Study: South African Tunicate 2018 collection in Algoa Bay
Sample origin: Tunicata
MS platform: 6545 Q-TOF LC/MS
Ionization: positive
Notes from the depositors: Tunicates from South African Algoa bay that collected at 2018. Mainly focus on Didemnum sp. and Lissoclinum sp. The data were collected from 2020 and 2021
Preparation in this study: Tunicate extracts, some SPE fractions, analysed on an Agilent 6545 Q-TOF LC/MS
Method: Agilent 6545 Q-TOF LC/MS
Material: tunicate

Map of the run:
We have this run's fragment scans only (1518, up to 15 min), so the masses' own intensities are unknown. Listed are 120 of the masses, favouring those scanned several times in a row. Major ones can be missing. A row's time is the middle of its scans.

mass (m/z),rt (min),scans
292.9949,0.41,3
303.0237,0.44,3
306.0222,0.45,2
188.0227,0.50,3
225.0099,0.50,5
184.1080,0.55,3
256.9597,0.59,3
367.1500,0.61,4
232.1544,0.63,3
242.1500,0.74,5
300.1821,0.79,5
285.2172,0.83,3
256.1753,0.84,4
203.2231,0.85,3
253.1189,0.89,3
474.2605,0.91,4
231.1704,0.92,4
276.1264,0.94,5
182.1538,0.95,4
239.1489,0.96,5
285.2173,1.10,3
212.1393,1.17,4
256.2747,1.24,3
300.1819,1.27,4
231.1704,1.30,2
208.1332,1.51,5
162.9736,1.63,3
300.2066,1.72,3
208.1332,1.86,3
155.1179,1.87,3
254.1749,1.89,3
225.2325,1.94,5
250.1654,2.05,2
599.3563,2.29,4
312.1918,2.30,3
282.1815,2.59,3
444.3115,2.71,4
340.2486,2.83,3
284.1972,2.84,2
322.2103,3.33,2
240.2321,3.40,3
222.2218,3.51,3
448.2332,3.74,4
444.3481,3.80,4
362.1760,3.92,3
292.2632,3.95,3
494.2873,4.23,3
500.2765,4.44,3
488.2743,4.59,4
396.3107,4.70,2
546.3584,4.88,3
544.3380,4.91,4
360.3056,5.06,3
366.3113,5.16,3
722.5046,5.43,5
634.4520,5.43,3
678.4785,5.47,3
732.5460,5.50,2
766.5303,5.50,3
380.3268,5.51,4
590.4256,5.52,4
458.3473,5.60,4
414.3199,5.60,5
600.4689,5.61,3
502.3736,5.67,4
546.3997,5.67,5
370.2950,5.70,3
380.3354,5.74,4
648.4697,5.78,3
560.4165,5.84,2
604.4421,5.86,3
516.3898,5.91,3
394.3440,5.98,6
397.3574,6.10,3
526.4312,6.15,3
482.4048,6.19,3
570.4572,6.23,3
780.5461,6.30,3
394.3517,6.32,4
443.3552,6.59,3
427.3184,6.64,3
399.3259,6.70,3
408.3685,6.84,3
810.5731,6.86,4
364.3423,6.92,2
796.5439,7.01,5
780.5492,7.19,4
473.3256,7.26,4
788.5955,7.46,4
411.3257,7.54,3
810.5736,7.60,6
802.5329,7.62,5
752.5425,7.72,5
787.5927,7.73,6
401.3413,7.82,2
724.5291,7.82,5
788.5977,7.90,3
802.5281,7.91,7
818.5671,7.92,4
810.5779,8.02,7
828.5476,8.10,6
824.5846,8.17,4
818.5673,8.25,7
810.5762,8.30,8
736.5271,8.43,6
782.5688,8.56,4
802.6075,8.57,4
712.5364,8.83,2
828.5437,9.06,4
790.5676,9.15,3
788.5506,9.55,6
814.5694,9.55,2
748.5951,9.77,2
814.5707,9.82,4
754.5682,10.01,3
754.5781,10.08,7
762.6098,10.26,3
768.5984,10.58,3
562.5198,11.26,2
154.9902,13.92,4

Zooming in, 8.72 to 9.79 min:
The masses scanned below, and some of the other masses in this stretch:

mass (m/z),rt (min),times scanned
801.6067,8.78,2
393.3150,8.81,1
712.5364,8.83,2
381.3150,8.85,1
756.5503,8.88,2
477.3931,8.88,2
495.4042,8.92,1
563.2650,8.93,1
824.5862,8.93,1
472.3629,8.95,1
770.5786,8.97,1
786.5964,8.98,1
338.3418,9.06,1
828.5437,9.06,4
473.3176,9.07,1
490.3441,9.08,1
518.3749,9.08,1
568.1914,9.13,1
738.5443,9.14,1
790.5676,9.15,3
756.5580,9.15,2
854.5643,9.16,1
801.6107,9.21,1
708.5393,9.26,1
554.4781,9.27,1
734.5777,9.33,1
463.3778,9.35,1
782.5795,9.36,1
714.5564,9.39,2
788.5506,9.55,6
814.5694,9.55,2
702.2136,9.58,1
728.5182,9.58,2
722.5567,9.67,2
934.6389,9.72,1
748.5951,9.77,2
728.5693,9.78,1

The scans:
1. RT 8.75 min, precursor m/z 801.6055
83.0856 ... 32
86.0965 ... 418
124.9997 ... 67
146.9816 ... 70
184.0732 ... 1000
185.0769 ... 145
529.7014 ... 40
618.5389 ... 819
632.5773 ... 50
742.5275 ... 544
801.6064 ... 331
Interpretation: Ion formula probably C42H87N2NaO8P+. Class: Sphingolipids.
Peaks: m/z 801.6064 precursor; m/z 146.9816 C2H5NaO4P+; m/z 86.0965 C5H12N+

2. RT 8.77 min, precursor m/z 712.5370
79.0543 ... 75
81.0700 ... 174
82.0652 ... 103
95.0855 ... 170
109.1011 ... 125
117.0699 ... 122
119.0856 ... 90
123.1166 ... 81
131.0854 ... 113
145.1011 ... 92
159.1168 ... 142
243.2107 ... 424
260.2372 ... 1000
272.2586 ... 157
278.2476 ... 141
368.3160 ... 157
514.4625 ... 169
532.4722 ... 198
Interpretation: A weak lead: HexCer 34:3;O3, C40H73NO9, [M+H]+.
Peaks: m/z 532.4722 C34H62NO3+; m/z 514.4625 C34H60NO2+; m/z 368.3160 C22H42NO3+; m/z 278.2476 C18H32NO+; m/z 272.2586 C16H34NO2+; m/z 260.2372 C18H30N+; m/z 243.2107 C18H27+; m/z 159.1168 C12H15+; m/z 145.1011 C11H13+; m/z 131.0854 C10H11+; m/z 123.1166 C9H15+; m/z 119.0856 C9H11+; m/z 117.0699 C9H9+; m/z 109.1011 C8H13+; m/z 95.0855 C7H11+; m/z 82.0652 C5H8N+; m/z 81.0700 C6H9+; m/z 79.0543 C6H7+

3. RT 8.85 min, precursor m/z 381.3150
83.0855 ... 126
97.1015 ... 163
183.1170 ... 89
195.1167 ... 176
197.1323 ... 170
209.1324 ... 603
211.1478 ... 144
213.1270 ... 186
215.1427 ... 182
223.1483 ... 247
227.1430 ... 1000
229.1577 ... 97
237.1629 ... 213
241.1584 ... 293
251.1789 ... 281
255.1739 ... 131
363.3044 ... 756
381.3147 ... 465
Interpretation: Ion formula C27H41O+; adduct and structure open.
Peaks: m/z 381.3147 precursor; m/z 363.3044 C27H39+ loss of H2O; m/z 255.1739 C18H23O+; m/z 251.1789 C19H23+; m/z 241.1584 C17H21O+; m/z 237.1629 C18H21+; m/z 229.1577 C16H21O+; m/z 227.1430 C16H19O+; m/z 223.1483 C17H19+; m/z 215.1427 C15H19O+; m/z 213.1270 C15H17O+; m/z 211.1478 C16H19+; m/z 209.1324 C16H17+; m/z 197.1323 C15H17+; m/z 195.1167 C15H15+; m/z 183.1170 C14H15+; m/z 97.1015 C7H13+; m/z 83.0855 C6H11+

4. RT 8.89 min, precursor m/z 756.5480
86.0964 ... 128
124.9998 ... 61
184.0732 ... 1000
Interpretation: Ion C42H79NO8P+, likely [M+H]+ of C42H78NO8P; structure open. Class: Glycerophospholipids.
Peaks: m/z 184.0732 C5H15NO4P+; m/z 124.9998 C2H6O4P+; m/z 86.0964 C5H12N+

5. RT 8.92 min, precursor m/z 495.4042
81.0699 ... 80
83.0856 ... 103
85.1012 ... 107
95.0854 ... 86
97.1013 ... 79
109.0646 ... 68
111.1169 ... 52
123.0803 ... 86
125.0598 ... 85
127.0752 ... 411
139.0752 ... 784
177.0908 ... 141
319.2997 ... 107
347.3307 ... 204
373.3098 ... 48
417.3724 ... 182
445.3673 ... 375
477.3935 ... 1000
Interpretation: Ion formula C30H55O5+; adduct and structure open.
Peaks: m/z 477.3935 C30H53O4+ loss of H2O; m/z 445.3673 C29H49O3+; m/z 417.3724 C28H49O2+ loss of C2H6O3; m/z 347.3307 C24H43O+; m/z 319.2997 C22H39O+; m/z 177.0908 C11H13O2+; m/z 139.0752 C8H11O2+; m/z 127.0752 C7H11O2+; m/z 125.0598 C7H9O2+; m/z 123.0803 C8H11O+; m/z 111.1169 C8H15+; m/z 109.0646 C7H9O+; m/z 97.1013 C7H13+; m/z 95.0854 C7H11+; m/z 85.1012 C6H13+; m/z 83.0856 C6H11+; m/z 81.0699 C6H9+

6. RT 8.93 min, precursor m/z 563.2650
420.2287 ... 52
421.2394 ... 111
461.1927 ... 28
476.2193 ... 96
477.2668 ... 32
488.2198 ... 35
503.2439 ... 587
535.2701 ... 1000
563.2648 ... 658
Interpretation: Ion formula probably C34H35N4O4+. Class: Tetrapyrroles and derivatives.
Peaks: m/z 563.2648 precursor; m/z 535.2701 C33H35N4O3+ loss of CO; m/z 503.2439 C32H31N4O2+ loss of C2H4O2; m/z 421.2394 C28H29N4+; m/z 420.2287 C25H30N3O3+
Possible structures for C34H34N4O4 [M+H]+ (probability): C=CC1=C(C)c2cc3[nH]c(cc4nc(cc5[nH]c(cc1n2)c(C)c5CCC(=O)O)C(CCOC=O)=C4C)c(C)c3C=C 0.20; other 0.80

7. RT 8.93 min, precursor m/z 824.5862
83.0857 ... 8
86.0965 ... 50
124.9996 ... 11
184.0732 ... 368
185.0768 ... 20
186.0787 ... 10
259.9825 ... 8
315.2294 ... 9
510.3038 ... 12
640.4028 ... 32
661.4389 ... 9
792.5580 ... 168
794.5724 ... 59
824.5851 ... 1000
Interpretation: Mass differences fit CH4O to 792.5580. Fragments with one fitting formula: 86.0965 C5H12N+. No formula scored well. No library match.

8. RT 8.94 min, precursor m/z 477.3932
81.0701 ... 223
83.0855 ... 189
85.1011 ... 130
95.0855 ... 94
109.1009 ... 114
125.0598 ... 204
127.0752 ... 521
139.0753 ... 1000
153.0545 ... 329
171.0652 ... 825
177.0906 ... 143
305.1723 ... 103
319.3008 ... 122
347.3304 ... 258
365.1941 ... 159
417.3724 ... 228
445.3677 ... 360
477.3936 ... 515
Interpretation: Ion C30H53O4+, likely [M+H]+ of C30H52O4; structure open.
Peaks: m/z 477.3936 precursor; m/z 445.3677 C29H49O3+ loss of CH4O; m/z 417.3724 C28H49O2+ loss of C2H4O2; m/z 347.3304 C24H43O+; m/z 319.3008 C22H39O+; m/z 177.0906 C11H13O2+; m/z 171.0652 C8H11O4+; m/z 153.0545 C8H9O3+; m/z 139.0753 C8H11O2+; m/z 127.0752 C7H11O2+; m/z 125.0598 C7H9O2+; m/z 109.1009 C8H13+; m/z 95.0855 C7H11+; m/z 85.1011 C6H13+; m/z 83.0855 C6H11+; m/z 81.0701 C6H9+

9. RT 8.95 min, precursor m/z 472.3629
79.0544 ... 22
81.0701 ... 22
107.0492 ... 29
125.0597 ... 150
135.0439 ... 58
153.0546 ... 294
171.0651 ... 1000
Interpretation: Ion C26H50NO6+, likely [M+NH4]+ of C26H46O6; structure open.
Peaks: m/z 171.0651 C8H11O4+; m/z 153.0546 C8H9O3+; m/z 135.0439 C8H7O2+; m/z 125.0597 C7H9O2+

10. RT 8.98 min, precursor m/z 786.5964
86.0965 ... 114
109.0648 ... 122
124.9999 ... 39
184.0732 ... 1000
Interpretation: Lipid: PC 36:2 (C44H84NO8P, [M+H]+).
Peaks: m/z 184.0732 C5H15NO4P+; m/z 109.0648 C7H9O+; m/z 86.0965 C5H12N+

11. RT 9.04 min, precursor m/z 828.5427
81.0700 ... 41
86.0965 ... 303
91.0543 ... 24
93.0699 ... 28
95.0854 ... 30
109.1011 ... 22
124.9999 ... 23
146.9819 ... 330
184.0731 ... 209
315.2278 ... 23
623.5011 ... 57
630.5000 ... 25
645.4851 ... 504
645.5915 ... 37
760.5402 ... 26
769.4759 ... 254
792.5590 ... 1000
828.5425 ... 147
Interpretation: Ion formula probably C48H77NO8P+. The selected precursor is its M+2 isotope peak.

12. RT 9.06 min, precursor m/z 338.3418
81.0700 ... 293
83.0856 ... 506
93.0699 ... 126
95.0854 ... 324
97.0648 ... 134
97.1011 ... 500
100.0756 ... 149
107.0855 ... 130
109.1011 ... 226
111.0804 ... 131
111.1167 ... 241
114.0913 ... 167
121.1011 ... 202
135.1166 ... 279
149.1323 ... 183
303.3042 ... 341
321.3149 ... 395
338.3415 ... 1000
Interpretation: Ion C22H44NO+, likely [M+H]+ of C22H43NO; structure open. Class: Fatty Acyls.
Peaks: m/z 338.3415 precursor; m/z 321.3149 C22H41O+ loss of NH3; m/z 303.3042 C22H39+ loss of H2O + NH3; m/z 149.1323 C11H17+; m/z 135.1166 C10H15+; m/z 121.1011 C9H13+; m/z 114.0913 C6H12NO+; m/z 111.1167 C8H15+; m/z 111.0804 C7H11O+; m/z 109.1011 C8H13+; m/z 107.0855 C8H11+; m/z 100.0756 C5H10NO+; m/z 97.1011 C7H13+; m/z 97.0648 C6H9O+; m/z 95.0854 C7H11+; m/z 93.0699 C7H9+; m/z 83.0856 C6H11+; m/z 81.0700 C6H9+

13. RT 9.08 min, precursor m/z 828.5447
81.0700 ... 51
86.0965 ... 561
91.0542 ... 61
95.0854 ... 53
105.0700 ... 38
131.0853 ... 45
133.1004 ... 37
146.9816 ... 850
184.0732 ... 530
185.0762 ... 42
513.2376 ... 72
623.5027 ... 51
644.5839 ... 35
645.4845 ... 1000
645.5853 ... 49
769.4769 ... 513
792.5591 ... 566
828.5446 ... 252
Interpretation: A weak lead: PC 40:10, C48H76NO8P, [M+H]+. The selected precursor is its M+2 isotope peak.

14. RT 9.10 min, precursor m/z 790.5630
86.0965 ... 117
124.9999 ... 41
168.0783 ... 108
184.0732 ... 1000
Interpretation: Ion C42H81NO10P+, likely [M+H]+ of C42H80NO10P; structure open. Class: Glycerophospholipids.
Peaks: m/z 184.0732 C5H15NO4P+; m/z 168.0783 C5H15NO3P+; m/z 124.9999 C2H6O4P+; m/z 86.0965 C5H12N+

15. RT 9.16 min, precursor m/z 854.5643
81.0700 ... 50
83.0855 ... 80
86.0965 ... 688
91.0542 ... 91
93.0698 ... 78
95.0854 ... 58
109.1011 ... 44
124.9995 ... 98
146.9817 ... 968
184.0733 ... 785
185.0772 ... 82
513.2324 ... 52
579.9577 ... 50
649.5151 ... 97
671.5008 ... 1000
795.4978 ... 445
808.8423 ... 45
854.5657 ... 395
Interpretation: Ion C48H82NNaO8P+, likely [M+Na]+ of C48H82NO8P; structure open. Class: Glycerophospholipids.
Peaks: m/z 854.5657 precursor; m/z 146.9817 C2H5NaO4P+; m/z 109.1011 C8H13+; m/z 95.0854 C7H11+; m/z 93.0698 C7H9+; m/z 91.0542 C7H7+; m/z 86.0965 C5H12N+; m/z 83.0855 C6H11+; m/z 81.0700 C6H9+

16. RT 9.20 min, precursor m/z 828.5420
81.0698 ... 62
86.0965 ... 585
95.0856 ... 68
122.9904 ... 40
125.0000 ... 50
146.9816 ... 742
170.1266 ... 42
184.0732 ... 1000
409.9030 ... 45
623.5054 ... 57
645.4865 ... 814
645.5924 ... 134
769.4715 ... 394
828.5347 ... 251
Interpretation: Fragments with one fitting formula: 95.0856 C7H11+, 86.0965 C5H12N+, 81.0698 C6H9+. No formula scored well. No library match.

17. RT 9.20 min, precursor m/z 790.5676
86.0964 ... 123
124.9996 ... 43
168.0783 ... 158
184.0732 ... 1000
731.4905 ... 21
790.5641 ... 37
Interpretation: Ion formula probably C44H82NNaO7P+. Class: Glycerophospholipids.
Peaks: m/z 790.5641 precursor; m/z 86.0964 C5H12N+

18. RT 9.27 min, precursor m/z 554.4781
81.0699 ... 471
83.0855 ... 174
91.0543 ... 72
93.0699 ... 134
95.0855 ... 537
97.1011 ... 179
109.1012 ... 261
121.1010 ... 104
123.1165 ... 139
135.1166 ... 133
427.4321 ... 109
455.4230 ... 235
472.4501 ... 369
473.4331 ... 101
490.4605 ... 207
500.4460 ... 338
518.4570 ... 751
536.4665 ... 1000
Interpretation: Ion C33H64NO5+, likely [M+H]+ of C33H63NO5; structure open.
Peaks: m/z 536.4665 C33H62NO4+ loss of H2O; m/z 518.4570 C33H60NO3+ loss of 2 H2O; m/z 500.4460 C33H58NO2+ loss of 3 H2O; m/z 490.4605 C32H60NO2+ loss of CH2O2 + H2O; m/z 473.4331 C32H57O2+; m/z 472.4501 C32H58NO+; m/z 455.4230 C32H55O+; m/z 135.1166 C10H15+; m/z 123.1165 C9H15+; m/z 121.1010 C9H13+; m/z 109.1012 C8H13+; m/z 97.1011 C7H13+; m/z 95.0855 C7H11+; m/z 93.0699 C7H9+; m/z 91.0543 C7H7+; m/z 83.0855 C6H11+; m/z 81.0699 C6H9+

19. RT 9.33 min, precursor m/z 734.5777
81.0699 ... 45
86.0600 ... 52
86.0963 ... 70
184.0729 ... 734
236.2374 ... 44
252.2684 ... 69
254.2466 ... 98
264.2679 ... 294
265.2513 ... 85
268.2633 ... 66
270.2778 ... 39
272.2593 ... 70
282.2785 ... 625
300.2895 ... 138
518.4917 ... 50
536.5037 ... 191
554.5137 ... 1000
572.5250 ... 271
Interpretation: Mass differences fit C6H10O5 to 572.5250, C6H12O6 to 554.5137. Fragments with one fitting formula: 86.0963 C5H12N+, 86.0600 C4H8NO+. No formula scored well. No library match.

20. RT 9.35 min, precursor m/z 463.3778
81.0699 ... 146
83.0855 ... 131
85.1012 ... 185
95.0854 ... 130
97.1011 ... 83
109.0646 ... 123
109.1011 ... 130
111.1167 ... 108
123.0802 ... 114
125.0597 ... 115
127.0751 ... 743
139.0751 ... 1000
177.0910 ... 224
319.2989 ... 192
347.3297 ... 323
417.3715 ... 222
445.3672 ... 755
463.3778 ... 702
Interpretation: Ion formula C29H51O4+; adduct and structure open.
Peaks: m/z 463.3778 precursor; m/z 445.3672 C29H49O3+ loss of H2O; m/z 417.3715 C28H49O2+ loss of CH2O2; m/z 347.3297 C24H43O+; m/z 319.2989 C22H39O+; m/z 177.0910 C11H13O2+; m/z 139.0751 C8H11O2+; m/z 127.0751 C7H11O2+; m/z 125.0597 C7H9O2+; m/z 123.0802 C8H11O+; m/z 111.1167 C8H15+; m/z 109.1011 C8H13+; m/z 109.0646 C7H9O+; m/z 97.1011 C7H13+; m/z 95.0854 C7H11+; m/z 85.1012 C6H13+; m/z 83.0855 C6H11+; m/z 81.0699 C6H9+

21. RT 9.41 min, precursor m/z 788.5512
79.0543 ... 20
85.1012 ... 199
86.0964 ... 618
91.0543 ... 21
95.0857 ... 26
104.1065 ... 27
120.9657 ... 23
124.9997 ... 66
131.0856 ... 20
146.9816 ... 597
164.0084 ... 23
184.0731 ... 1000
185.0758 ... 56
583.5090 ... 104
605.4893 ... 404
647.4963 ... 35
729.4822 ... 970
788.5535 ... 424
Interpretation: Ion formula probably C44H80NNaO7P+. Class: Glycerophospholipids.
Peaks: m/z 788.5535 precursor; m/z 729.4822 C41H71NaO7P+ loss of C3H9N; m/z 583.5090 C39H67O3+; m/z 146.9816 C2H5NaO4P+; m/z 86.0964 C5H12N+; m/z 85.1012 C6H13+

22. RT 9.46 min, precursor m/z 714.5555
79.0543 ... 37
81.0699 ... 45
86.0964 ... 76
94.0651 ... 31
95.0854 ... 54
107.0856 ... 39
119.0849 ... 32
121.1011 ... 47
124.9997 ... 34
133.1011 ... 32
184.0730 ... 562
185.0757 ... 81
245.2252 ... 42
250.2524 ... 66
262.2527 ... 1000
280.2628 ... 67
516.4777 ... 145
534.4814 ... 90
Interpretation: Fragments with one fitting formula: 95.0854 C7H11+, 86.0964 C5H12N+. No formula scored well. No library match.

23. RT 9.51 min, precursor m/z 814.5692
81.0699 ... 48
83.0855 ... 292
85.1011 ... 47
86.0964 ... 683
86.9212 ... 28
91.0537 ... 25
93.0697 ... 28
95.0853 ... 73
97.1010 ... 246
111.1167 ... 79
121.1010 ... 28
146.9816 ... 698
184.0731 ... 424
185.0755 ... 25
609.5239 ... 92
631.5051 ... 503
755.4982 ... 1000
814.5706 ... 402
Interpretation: Probably PC O-38:6, C46H82NO7P, as [M+Na]+.
Peaks: m/z 814.5706 precursor; m/z 755.4982 C43H73NaO7P+ loss of C3H9N; m/z 146.9816 C2H5NaO4P+; m/z 111.1167 C8H15+; m/z 97.1010 C7H13+; m/z 95.0853 C7H11+; m/z 86.0964 C5H12N+; m/z 85.1011 C6H13+; m/z 83.0855 C6H11+; m/z 81.0699 C6H9+

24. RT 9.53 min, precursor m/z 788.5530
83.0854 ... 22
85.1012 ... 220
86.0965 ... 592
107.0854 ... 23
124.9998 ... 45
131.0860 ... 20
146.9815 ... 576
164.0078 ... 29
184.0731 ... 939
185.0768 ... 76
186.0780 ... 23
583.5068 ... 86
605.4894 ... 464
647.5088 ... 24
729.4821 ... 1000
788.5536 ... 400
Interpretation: Ion formula probably C44H80NNaO7P+. Class: Glycerophospholipids.
Peaks: m/z 788.5536 precursor; m/z 729.4821 C41H71NaO7P+ loss of C3H9N; m/z 146.9815 C2H5NaO4P+; m/z 86.0965 C5H12N+; m/z 85.1012 C6H13+

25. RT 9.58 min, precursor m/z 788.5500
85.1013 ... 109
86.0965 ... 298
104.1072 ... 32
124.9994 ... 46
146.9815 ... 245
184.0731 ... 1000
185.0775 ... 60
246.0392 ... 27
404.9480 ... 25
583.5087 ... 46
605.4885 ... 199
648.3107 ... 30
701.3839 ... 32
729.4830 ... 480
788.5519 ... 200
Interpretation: Fragments with one fitting formula: 86.0965 C5H12N+, 85.1013 C6H13+. No formula scored well. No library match.

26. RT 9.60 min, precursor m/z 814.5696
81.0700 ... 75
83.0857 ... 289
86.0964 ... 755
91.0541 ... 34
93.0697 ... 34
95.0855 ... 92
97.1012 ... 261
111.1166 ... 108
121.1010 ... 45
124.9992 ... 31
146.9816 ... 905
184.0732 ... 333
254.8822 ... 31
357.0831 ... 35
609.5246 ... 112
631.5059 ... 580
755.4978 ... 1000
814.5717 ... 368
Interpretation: Probably PC O-38:6, C46H82NO7P, as [M+Na]+.
Peaks: m/z 814.5717 precursor; m/z 755.4978 C43H73NaO7P+ loss of C3H9N; m/z 609.5246 C41H69O3+; m/z 146.9816 C2H5NaO4P+; m/z 121.1010 C9H13+; m/z 111.1166 C8H15+; m/z 97.1012 C7H13+; m/z 95.0855 C7H11+; m/z 86.0964 C5H12N+; m/z 83.0857 C6H11+; m/z 81.0700 C6H9+

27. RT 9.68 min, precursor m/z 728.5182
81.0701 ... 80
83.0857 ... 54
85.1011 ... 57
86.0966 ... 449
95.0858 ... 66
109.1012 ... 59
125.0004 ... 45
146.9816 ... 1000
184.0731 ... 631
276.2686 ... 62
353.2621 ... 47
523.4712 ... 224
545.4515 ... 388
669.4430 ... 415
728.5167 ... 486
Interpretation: Ion C38H76NNaO8P+, likely [M+Na]+ of C38H76NO8P; structure open. Class: Glycerophospholipids.
Peaks: m/z 728.5167 precursor; m/z 669.4430 C35H67NaO8P+ loss of C3H9N; m/z 545.4515 C33H62NaO4+; m/z 276.2686 C19H34N+; m/z 146.9816 C2H5NaO4P+; m/z 109.1012 C8H13+; m/z 95.0858 C7H11+; m/z 86.0966 C5H12N+; m/z 85.1011 C6H13+; m/z 83.0857 C6H11+; m/z 81.0701 C6H9+

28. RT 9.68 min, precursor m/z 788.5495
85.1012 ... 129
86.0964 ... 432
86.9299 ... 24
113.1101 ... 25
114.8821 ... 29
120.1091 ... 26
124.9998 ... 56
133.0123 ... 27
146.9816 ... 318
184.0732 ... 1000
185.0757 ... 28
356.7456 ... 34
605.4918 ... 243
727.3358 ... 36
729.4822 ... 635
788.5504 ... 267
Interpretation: Fragments with one fitting formula: 86.0964 C5H12N+, 85.1012 C6H13+. No formula scored well. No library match.

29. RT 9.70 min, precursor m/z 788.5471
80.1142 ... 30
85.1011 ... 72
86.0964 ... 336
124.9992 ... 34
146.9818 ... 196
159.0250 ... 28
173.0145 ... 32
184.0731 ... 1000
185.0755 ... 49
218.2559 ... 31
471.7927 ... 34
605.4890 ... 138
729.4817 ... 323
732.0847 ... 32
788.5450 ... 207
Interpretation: Fragments with one fitting formula: 86.0964 C5H12N+, 85.1011 C6H13+. No formula scored well. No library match.

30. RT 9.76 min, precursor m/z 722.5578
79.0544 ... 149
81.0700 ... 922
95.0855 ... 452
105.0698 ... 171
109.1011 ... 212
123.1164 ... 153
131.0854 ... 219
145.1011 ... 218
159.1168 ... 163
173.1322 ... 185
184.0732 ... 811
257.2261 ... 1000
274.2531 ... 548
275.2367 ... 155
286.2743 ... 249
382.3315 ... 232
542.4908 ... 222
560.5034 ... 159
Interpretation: Mass differences fit C6H10O5 to 560.5034. Fragments with one fitting formula: 173.1322 C13H17+, 159.1168 C12H15+, 145.1011 C11H13+, 131.0854 C10H11+, 123.1164 C9H15+, 109.1011 C8H13+, 105.0698 C8H9+, 95.0855 C7H11+, 81.0700 C6H9+, 79.0544 C6H7+. No formula scored well. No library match.

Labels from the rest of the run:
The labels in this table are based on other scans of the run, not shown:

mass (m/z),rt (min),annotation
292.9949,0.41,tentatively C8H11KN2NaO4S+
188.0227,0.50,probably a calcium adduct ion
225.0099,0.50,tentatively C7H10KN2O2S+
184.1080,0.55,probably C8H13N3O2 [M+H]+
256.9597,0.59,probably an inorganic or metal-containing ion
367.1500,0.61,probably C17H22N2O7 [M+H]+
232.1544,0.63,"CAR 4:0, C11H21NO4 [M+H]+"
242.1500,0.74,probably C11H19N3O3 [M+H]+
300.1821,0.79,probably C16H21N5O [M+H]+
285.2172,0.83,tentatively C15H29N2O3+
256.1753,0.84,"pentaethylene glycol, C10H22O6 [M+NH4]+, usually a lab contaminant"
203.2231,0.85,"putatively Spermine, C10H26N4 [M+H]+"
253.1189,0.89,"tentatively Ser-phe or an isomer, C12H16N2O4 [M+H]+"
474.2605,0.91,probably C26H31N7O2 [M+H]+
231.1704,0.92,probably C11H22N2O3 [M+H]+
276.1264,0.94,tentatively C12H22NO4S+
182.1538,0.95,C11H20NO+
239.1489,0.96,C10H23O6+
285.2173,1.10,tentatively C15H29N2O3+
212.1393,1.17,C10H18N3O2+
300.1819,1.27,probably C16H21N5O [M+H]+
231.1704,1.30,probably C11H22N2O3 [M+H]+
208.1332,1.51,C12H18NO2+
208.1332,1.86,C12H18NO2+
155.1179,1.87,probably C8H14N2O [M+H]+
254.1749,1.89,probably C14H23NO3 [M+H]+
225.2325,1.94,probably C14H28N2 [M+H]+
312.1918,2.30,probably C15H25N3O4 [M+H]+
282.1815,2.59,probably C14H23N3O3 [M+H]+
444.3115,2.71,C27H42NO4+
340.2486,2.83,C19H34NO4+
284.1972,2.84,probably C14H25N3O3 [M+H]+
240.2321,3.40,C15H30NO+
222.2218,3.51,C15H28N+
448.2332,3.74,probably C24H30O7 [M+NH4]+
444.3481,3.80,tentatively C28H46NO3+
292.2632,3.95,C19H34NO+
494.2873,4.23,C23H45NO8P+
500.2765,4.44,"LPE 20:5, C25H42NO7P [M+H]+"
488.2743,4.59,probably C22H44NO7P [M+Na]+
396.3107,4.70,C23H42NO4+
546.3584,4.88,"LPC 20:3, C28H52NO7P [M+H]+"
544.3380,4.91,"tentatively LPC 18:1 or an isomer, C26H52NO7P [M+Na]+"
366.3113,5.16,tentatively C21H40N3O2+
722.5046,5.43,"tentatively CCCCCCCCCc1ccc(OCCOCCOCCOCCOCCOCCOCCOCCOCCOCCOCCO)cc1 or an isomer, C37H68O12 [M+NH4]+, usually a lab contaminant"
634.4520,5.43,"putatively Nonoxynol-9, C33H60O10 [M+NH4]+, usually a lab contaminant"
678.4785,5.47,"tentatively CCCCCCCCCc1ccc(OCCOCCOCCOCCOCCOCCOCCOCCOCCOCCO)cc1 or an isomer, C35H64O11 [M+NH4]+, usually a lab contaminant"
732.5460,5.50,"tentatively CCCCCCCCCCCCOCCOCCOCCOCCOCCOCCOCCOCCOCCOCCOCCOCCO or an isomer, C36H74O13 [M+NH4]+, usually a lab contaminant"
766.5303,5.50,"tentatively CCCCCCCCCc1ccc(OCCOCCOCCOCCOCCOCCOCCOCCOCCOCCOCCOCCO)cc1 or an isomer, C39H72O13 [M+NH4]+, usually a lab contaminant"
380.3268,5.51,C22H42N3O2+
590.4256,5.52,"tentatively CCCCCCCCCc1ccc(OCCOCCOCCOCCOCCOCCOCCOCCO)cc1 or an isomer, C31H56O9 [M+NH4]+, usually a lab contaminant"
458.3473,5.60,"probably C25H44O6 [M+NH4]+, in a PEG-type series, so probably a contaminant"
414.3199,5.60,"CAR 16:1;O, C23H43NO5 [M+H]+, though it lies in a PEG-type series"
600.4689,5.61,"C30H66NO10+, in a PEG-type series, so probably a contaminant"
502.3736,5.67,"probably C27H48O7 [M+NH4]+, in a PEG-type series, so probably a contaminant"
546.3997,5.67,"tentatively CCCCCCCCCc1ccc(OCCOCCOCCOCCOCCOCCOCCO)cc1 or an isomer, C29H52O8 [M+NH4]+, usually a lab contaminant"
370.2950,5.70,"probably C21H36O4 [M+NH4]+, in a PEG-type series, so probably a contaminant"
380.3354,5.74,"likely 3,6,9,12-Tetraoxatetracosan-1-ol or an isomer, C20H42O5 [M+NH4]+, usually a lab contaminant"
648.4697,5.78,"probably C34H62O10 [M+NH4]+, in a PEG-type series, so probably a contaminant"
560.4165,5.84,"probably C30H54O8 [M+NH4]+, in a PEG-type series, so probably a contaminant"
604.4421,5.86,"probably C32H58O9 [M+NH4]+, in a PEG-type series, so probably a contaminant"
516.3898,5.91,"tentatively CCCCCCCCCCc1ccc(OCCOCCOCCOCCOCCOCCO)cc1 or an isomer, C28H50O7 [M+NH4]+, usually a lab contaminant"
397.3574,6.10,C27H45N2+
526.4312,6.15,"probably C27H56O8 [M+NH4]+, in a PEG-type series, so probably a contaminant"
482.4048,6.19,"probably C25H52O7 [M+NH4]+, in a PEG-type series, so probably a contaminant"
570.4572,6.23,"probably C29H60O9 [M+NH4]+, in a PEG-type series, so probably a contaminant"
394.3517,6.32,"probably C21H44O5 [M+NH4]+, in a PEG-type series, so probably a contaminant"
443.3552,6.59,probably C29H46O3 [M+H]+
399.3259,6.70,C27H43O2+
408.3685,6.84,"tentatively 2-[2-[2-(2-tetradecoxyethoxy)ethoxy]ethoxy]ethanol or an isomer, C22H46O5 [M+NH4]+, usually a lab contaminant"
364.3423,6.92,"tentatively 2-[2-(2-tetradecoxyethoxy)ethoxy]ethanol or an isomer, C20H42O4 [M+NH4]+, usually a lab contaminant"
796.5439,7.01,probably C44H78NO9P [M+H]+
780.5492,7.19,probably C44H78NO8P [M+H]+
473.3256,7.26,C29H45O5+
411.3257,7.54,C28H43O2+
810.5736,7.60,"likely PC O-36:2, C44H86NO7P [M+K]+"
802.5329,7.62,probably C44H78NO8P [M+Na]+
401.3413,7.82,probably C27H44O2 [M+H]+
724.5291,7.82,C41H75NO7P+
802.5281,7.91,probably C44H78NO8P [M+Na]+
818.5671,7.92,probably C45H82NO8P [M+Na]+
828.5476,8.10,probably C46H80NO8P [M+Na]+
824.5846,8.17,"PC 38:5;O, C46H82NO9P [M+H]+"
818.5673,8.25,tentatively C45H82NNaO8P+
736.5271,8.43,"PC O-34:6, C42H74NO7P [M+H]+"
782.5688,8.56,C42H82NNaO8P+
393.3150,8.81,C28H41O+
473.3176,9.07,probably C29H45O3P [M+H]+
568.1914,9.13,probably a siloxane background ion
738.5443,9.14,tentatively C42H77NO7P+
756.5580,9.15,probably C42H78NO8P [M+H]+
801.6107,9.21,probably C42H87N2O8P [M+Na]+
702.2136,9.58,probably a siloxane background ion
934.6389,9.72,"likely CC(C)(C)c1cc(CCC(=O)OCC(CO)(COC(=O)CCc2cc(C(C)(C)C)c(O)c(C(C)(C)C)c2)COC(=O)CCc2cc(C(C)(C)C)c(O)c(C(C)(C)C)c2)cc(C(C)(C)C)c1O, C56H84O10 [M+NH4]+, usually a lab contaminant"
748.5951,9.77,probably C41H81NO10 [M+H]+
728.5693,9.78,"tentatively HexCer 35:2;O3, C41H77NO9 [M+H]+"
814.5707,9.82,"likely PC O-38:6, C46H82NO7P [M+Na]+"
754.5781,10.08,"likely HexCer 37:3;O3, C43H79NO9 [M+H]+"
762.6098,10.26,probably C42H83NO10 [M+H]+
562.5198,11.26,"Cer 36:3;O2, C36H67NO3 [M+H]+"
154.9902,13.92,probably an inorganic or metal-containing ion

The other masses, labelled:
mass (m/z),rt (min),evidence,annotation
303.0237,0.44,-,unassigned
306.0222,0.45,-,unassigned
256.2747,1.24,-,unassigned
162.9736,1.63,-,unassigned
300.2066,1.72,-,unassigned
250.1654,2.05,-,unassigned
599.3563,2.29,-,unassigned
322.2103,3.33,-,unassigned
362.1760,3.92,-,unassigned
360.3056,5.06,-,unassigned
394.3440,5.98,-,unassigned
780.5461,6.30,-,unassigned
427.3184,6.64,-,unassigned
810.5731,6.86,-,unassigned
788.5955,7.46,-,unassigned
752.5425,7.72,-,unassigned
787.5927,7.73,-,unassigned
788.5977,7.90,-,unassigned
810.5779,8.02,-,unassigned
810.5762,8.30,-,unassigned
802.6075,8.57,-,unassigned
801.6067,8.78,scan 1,tentatively C42H87N2NaO8P+
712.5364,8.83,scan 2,"tentatively HexCer 34:3;O3, C40H73NO9 [M+H]+"
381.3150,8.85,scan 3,C27H41O+
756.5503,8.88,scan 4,probably C42H78NO8P [M+H]+
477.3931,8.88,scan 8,probably C30H52O4 [M+H]+
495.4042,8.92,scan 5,C30H55O5+
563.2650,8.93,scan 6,tentatively C34H35N4O4+
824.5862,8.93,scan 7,unassigned
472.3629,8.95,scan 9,probably C26H46O6 [M+NH4]+
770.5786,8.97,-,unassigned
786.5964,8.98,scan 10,"PC 36:2, C44H84NO8P [M+H]+"
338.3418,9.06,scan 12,probably C22H43NO [M+H]+
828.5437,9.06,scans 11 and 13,perhaps an isotope peak of C48H77NO8P+
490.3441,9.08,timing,probably [M+NH4]+ of the molecule that gives 473.3176 (C29H45O3P)
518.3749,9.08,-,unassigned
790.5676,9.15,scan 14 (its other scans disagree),probably C42H80NO10P [M+H]+
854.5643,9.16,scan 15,probably C48H82NO8P [M+Na]+
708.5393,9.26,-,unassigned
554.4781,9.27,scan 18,probably C33H63NO5 [M+H]+
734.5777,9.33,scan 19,unassigned
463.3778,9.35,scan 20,C29H51O4+
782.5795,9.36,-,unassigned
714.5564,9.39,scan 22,unassigned
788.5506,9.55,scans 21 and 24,tentatively C44H80NNaO7P+
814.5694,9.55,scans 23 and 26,"likely PC O-38:6, C46H82NO7P [M+Na]+"
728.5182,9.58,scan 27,probably C38H76NO8P [M+Na]+
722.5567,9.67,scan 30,unassigned
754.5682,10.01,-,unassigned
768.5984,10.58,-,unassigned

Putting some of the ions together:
- At 9.07 min, 2 masses probably come from one molecule, C29H45O3P: 473.3176 [M+H]+ and 490.3441 [M+NH4]+.